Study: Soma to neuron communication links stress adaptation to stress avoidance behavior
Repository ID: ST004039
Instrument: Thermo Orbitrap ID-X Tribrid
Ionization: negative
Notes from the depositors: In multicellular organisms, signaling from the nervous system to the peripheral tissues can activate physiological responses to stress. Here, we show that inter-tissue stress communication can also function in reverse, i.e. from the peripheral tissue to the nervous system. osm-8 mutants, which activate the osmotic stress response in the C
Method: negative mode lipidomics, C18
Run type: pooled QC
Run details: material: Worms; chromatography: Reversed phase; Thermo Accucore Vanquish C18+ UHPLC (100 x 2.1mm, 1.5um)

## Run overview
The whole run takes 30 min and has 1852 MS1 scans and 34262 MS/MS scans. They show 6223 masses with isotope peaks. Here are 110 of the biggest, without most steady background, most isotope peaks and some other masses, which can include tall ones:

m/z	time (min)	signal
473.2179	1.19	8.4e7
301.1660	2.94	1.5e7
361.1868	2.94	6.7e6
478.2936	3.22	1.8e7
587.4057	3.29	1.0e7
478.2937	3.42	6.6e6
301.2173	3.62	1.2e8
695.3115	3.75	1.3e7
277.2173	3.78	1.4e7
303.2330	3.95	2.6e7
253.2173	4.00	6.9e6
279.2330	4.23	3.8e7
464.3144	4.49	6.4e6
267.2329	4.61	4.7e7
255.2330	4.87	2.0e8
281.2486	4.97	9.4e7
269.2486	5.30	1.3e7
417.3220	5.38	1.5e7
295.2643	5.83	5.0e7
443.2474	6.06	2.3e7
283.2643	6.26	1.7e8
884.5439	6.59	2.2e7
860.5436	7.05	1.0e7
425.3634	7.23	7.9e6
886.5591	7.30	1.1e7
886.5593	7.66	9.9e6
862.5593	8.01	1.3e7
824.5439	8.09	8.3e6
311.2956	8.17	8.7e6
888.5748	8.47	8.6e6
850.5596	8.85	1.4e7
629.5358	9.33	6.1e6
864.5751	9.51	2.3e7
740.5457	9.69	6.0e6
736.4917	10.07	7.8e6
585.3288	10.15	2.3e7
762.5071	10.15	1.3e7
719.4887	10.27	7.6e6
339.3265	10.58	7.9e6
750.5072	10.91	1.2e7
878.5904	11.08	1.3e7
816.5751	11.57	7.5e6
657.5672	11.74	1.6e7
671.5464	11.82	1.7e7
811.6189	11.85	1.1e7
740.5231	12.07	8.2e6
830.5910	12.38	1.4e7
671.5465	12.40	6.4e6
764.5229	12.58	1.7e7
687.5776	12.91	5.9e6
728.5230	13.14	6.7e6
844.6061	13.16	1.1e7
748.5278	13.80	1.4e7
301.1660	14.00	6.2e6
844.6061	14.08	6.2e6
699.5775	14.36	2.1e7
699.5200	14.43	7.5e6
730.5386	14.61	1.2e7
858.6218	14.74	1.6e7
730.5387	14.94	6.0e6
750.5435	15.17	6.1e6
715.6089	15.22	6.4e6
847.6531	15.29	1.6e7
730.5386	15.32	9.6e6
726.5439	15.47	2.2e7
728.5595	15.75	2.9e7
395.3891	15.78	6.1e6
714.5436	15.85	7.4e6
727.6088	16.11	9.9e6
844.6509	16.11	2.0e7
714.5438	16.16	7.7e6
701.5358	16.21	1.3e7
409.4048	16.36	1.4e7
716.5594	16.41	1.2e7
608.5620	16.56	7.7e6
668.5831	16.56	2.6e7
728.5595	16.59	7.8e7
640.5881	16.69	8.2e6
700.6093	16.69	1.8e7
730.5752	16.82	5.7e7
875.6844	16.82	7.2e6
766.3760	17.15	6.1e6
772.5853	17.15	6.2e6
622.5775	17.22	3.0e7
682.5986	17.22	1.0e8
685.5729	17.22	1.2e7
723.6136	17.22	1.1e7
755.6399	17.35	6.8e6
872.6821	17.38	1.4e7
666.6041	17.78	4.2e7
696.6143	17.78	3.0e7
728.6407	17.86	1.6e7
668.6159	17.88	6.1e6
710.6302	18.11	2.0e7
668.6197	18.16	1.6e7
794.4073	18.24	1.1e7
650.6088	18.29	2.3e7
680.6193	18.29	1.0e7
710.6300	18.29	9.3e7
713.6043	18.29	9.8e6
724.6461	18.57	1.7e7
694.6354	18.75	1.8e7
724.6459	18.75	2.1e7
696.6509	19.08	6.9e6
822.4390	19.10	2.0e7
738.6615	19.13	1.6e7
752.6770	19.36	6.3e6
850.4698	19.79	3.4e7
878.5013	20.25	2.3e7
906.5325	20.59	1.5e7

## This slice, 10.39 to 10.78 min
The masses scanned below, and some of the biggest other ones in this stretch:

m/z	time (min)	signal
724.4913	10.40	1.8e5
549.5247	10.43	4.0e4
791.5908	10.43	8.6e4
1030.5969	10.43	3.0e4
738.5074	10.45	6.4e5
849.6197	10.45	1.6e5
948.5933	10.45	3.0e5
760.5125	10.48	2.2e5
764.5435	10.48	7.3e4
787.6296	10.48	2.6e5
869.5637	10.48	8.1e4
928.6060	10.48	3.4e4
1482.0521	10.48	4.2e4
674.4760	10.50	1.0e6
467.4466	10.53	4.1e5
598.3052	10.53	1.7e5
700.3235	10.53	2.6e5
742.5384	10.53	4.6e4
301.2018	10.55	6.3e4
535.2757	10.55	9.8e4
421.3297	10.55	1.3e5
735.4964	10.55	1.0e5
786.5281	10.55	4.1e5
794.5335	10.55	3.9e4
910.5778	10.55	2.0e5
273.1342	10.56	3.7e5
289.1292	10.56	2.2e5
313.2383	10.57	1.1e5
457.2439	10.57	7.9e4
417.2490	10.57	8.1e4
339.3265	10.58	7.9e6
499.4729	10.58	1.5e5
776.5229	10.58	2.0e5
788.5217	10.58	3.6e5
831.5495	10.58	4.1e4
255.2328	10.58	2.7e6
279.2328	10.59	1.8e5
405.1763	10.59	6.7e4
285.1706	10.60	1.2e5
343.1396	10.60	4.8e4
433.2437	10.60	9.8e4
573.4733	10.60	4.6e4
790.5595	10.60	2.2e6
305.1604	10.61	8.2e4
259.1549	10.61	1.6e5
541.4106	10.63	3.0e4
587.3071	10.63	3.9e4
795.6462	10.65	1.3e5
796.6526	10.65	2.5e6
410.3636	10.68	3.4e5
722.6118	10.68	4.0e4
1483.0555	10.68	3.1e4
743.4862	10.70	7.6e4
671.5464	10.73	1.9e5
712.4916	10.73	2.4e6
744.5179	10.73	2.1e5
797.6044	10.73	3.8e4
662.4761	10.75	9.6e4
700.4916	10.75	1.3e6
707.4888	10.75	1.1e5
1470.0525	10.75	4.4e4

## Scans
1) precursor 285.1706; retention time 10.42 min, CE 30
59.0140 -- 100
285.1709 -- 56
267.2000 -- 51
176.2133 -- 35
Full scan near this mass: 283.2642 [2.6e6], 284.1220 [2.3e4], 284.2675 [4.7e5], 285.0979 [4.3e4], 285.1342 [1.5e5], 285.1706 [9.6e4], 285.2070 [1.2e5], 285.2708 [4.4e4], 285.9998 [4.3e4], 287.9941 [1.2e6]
Tentative composition C15H25O5-. The spectrum may be mixed.
Assigned peaks: 59.0140: C2H3O2- | 285.1709: C15H25O5- precursor

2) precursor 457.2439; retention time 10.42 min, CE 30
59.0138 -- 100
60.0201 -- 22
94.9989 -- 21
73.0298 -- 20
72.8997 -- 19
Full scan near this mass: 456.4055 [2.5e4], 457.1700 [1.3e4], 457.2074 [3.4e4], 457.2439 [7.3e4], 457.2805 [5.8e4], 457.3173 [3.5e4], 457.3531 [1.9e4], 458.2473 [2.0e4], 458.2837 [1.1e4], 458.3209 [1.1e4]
Tentative composition C23H37O9-. The spectrum may be mixed.
Assigned peaks: 59.0138: C2H3O2- | 73.0298: C3H5O2-

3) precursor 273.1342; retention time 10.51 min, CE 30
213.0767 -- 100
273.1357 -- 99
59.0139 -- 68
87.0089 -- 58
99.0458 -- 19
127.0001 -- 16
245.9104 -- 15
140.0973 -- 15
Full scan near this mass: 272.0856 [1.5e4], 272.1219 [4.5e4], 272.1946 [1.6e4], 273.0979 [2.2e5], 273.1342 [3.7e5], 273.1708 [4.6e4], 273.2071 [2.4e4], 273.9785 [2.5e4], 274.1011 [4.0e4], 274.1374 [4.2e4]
The ion is C13H21O6-.
Assigned peaks: 59.0139: C2H3O2- | 87.0089: C3H3O3- | 99.0458: C5H7O2- | 213.0767: C10H13O5- (C3H8O lost) | 273.1357: C13H21O6- precursor

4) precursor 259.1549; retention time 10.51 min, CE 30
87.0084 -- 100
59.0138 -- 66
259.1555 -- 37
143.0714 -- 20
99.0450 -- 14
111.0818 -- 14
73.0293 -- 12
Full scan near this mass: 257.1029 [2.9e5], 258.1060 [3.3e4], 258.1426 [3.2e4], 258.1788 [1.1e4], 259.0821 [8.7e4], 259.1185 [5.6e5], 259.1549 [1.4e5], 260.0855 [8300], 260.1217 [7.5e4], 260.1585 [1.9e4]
The ion is C13H23O5-.
Assigned peaks: 59.0138: C2H3O2- | 73.0293: C3H5O2- | 87.0084: C3H3O3- | 99.0450: C5H7O2- | 111.0818: C7H11O- | 143.0714: C7H11O3- | 259.1555: C13H23O5- precursor

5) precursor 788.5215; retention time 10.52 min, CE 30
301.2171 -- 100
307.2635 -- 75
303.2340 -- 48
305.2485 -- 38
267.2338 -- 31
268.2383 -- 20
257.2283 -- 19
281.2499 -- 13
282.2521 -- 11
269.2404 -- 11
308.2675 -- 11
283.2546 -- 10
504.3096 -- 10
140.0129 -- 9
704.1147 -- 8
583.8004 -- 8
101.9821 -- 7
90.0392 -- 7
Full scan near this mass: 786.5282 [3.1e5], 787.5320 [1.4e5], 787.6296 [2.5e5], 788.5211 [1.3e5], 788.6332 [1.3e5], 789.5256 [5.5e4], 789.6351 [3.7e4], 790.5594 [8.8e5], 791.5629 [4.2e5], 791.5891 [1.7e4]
C45H75NO8P-; most likely C45H76NO8P as [M-H]-. No structure assigned. Likely class: Glycerophospholipids.
Assigned peaks: 257.2283: C19H29- | 267.2338: C17H31O2- | 301.2171: C20H29O2- | 305.2485: C20H33O2- | 307.2635: C20H35O2- | 504.3096: C25H47NO7P-

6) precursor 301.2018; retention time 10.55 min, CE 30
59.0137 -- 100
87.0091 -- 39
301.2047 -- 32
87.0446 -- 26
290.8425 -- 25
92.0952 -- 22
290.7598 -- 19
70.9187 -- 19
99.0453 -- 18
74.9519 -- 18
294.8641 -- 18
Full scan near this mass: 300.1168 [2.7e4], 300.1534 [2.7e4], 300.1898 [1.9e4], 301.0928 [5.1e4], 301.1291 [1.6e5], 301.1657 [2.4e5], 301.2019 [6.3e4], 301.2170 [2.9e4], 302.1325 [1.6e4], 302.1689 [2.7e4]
The ion is C16H29O5-. A better scan would help confirm this. The spectrum may be mixed.
Assigned peaks: 59.0137: C2H3O2- | 87.0091: C3H3O3- | 87.0446: C4H7O2- | 99.0453: C5H7O2- | 301.2047: C16H29O5- precursor

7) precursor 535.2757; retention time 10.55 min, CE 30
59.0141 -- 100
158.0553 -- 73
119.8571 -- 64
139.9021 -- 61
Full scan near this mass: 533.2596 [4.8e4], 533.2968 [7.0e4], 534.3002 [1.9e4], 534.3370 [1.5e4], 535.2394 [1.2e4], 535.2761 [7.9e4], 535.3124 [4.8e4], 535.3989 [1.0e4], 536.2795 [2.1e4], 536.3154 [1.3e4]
Tentative composition C25H43O12-. Another ion of the same compound would help confirm this. Some main peaks are unassigned, so the spectrum may be mixed.

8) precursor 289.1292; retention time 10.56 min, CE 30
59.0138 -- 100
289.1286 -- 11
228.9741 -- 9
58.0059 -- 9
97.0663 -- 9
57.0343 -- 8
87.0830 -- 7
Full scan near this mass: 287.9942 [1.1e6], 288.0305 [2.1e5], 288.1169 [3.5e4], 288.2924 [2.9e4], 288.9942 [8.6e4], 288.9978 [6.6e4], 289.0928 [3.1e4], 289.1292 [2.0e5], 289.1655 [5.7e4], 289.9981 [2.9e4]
Tentative composition C13H21O7-. The spectrum may be mixed.
Assigned peaks: 57.0343: C3H5O- | 59.0138: C2H3O2- | 97.0663: C6H9O- | 289.1286: C13H21O7- precursor

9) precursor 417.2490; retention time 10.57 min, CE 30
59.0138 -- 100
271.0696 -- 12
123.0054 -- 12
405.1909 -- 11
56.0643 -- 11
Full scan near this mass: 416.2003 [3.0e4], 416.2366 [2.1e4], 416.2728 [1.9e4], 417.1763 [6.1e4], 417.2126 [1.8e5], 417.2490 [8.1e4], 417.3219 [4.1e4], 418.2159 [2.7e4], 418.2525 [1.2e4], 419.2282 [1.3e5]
Tentative composition C21H37O8-. The spectrum may be mixed.
Assigned peaks: 59.0138: C2H3O2-

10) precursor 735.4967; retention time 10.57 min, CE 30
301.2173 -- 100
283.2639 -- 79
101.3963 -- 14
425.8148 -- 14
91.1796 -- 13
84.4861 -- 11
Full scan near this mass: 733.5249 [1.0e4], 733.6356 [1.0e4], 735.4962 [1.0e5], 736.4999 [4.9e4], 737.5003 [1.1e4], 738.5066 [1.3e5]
Tentative composition C42H72O8P-.
Assigned peaks: 283.2639: C18H35O2- | 301.2173: C20H29O2-

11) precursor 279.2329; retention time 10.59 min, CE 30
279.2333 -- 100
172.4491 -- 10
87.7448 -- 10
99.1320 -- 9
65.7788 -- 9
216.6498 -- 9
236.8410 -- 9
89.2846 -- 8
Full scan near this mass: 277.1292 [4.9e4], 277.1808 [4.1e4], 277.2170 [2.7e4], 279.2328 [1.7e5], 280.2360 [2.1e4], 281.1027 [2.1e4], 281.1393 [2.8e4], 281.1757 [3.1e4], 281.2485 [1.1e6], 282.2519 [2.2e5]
The ion is C18H31O2-. May be an in-source fragment.

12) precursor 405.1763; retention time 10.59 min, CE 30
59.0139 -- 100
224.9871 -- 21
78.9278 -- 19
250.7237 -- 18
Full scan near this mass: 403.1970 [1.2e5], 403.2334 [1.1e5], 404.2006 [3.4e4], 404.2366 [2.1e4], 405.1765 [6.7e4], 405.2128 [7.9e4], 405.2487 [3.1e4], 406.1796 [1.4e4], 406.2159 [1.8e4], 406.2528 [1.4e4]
Tentative composition C18H29O10-. The spectrum may be mixed.
Assigned peaks: 59.0139: C2H3O2-

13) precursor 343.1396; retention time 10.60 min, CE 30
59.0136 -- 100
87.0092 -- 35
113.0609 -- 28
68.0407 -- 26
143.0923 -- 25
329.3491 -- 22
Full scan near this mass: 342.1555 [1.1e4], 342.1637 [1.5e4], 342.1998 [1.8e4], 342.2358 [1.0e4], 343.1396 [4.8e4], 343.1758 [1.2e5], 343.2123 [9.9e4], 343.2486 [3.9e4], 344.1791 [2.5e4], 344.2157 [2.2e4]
Tentative composition C16H23O8-. The spectrum may be mixed.
Assigned peaks: 59.0136: C2H3O2- | 87.0092: C3H3O3- | 113.0609: C6H9O2-

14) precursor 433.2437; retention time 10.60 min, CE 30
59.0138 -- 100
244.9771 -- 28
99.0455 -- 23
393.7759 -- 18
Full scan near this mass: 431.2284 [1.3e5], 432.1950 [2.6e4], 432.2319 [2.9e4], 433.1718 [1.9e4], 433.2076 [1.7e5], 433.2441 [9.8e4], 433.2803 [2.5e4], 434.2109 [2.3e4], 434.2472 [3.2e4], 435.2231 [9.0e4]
Tentative composition C21H37O9-. A better scan would help confirm this. The spectrum may be mixed.
Assigned peaks: 59.0138: C2H3O2- | 99.0455: C5H7O2-

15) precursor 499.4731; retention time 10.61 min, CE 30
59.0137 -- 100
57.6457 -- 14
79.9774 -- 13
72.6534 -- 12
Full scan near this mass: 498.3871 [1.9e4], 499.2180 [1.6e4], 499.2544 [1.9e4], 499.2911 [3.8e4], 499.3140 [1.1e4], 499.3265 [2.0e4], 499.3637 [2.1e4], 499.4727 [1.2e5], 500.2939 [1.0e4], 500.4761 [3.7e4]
The ion is C31H63O4-. A better scan would help confirm this. The spectrum may be mixed.
Assigned peaks: 59.0137: C2H3O2-

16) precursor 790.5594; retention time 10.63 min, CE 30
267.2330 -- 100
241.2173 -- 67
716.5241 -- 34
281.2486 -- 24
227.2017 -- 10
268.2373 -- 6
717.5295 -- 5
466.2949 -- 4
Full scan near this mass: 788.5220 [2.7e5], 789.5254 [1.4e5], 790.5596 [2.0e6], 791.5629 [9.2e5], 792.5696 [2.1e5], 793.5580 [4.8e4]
Level 3: PC 15:0_17:1 | C40H78NO8P | [M+CH3COO]-.
Assigned peaks: 227.2017: C14H27O2- | 241.2173: C15H29O2- | 267.2330: C17H31O2- | 281.2486: C18H33O2- | 466.2949: C22H45NO7P- | 716.5241: C39H75NO8P- (C3H6O2 lost)

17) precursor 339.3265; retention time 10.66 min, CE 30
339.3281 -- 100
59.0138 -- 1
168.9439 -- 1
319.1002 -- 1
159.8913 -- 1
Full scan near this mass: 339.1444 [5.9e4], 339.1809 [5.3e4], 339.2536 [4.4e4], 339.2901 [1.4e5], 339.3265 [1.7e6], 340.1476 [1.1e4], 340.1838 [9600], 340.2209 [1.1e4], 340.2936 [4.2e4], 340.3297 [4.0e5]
Tentative composition C22H43O2-.

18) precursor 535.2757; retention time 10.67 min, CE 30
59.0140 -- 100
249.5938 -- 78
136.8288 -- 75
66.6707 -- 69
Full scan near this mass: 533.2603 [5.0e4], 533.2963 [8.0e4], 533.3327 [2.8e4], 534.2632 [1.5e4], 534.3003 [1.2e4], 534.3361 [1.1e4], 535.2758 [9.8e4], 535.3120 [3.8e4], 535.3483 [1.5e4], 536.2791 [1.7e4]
Tentative composition C25H43O12-. Another ion of the same compound would help confirm this. Some main peaks are unassigned, so the spectrum may be mixed.

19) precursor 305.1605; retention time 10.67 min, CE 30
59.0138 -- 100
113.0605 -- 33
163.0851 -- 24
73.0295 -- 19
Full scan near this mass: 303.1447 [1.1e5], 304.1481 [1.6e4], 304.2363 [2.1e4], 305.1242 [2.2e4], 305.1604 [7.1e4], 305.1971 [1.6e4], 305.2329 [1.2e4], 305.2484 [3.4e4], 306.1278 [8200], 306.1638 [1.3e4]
The ion is C14H25O7-. A better scan would help confirm this. The spectrum may be mixed.
Assigned peaks: 59.0138: C2H3O2- | 73.0295: C3H5O2- | 113.0605: C6H9O2-

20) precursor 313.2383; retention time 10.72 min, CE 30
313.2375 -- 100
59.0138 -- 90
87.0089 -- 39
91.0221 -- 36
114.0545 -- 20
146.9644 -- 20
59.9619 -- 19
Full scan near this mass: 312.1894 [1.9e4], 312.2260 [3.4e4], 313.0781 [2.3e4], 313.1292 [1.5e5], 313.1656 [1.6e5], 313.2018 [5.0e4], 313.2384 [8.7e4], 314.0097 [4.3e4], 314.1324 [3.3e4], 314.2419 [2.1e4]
Tentative composition C18H33O4-. The spectrum may be mixed.
Assigned peaks: 59.0138: C2H3O2- | 87.0089: C3H3O3- | 313.2375: C18H33O4- precursor

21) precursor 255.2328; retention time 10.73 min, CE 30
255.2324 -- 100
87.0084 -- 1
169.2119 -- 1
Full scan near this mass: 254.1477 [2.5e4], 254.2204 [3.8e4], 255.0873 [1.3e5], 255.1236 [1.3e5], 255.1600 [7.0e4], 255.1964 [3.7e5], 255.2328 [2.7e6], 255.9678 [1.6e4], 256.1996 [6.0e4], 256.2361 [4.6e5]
Tentative composition C16H31O2-. A better scan would help confirm this.

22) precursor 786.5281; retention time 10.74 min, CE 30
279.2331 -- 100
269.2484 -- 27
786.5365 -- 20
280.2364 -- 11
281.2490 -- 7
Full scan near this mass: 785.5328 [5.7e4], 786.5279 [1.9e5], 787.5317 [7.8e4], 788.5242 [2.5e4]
A weak lead: PS 36:2, C42H78NO10P, [M-H]-.
Assigned peaks: 269.2484: C17H33O2- | 279.2331: C18H31O2- | 281.2490: C18H33O2- | 786.5365: C42H77NO10P- precursor

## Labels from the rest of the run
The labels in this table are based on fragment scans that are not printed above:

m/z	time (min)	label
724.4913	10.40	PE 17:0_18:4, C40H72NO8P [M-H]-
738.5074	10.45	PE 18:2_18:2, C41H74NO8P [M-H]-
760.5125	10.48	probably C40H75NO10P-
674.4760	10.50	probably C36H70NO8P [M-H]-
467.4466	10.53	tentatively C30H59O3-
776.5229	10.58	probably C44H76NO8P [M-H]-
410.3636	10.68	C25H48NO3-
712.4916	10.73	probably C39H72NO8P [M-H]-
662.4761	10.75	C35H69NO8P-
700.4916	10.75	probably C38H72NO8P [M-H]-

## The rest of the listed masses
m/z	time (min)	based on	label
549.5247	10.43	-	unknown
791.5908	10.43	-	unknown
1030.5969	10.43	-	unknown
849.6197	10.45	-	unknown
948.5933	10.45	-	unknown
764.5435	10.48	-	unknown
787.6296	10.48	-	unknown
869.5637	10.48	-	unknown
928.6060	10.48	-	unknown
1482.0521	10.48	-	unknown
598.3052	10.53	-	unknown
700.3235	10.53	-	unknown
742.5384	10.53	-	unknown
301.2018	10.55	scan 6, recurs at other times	probably C16H29O5- (the spectrum may be mixed) (perhaps background, or a peak's tail)
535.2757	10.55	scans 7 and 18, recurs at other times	tentatively C25H43O12- (the spectrum may be mixed) (perhaps background, or a peak's tail)
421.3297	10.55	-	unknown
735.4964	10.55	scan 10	tentatively C42H72O8P-
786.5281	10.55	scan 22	tentatively PS 36:2, C42H78NO10P [M-H]-
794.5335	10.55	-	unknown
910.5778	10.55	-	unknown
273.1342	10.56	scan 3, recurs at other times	C13H21O6- (perhaps background, or a peak's tail)
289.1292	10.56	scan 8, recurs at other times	tentatively C13H21O7- (the spectrum may be mixed) (perhaps background, or a peak's tail)
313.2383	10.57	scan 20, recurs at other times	tentatively C18H33O4- (the spectrum may be mixed) (perhaps background, or a peak's tail)
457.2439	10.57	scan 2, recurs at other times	tentatively C23H37O9- (the spectrum may be mixed) (perhaps background, or a peak's tail)
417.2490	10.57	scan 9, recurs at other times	tentatively C21H37O8- (the spectrum may be mixed) (perhaps background, or a peak's tail)
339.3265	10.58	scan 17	tentatively C22H43O2-
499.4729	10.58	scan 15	probably C31H63O4- (the spectrum may be mixed)
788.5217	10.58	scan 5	probably C45H76NO8P [M-H]-
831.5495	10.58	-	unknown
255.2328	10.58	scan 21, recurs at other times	tentatively C16H31O2- (perhaps background, or a peak's tail)
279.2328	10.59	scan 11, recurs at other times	probably C18H31O2- (perhaps background, or a peak's tail)
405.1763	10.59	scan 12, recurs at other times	tentatively C18H29O10- (the spectrum may be mixed) (perhaps background, or a peak's tail)
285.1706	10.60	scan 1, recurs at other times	tentatively C15H25O5- (the spectrum may be mixed) (perhaps background, or a peak's tail)
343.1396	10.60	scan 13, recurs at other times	tentatively C16H23O8- (the spectrum may be mixed) (perhaps background, or a peak's tail)
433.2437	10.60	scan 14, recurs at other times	tentatively C21H37O9- (the spectrum may be mixed) (perhaps background, or a peak's tail)
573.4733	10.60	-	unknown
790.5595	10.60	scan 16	PC 15:0_17:1, C40H78NO8P [M+CH3COO]-
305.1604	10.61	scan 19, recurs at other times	probably C14H25O7- (the spectrum may be mixed) (perhaps background, or a peak's tail)
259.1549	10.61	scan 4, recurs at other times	C13H23O5- (perhaps background, or a peak's tail)
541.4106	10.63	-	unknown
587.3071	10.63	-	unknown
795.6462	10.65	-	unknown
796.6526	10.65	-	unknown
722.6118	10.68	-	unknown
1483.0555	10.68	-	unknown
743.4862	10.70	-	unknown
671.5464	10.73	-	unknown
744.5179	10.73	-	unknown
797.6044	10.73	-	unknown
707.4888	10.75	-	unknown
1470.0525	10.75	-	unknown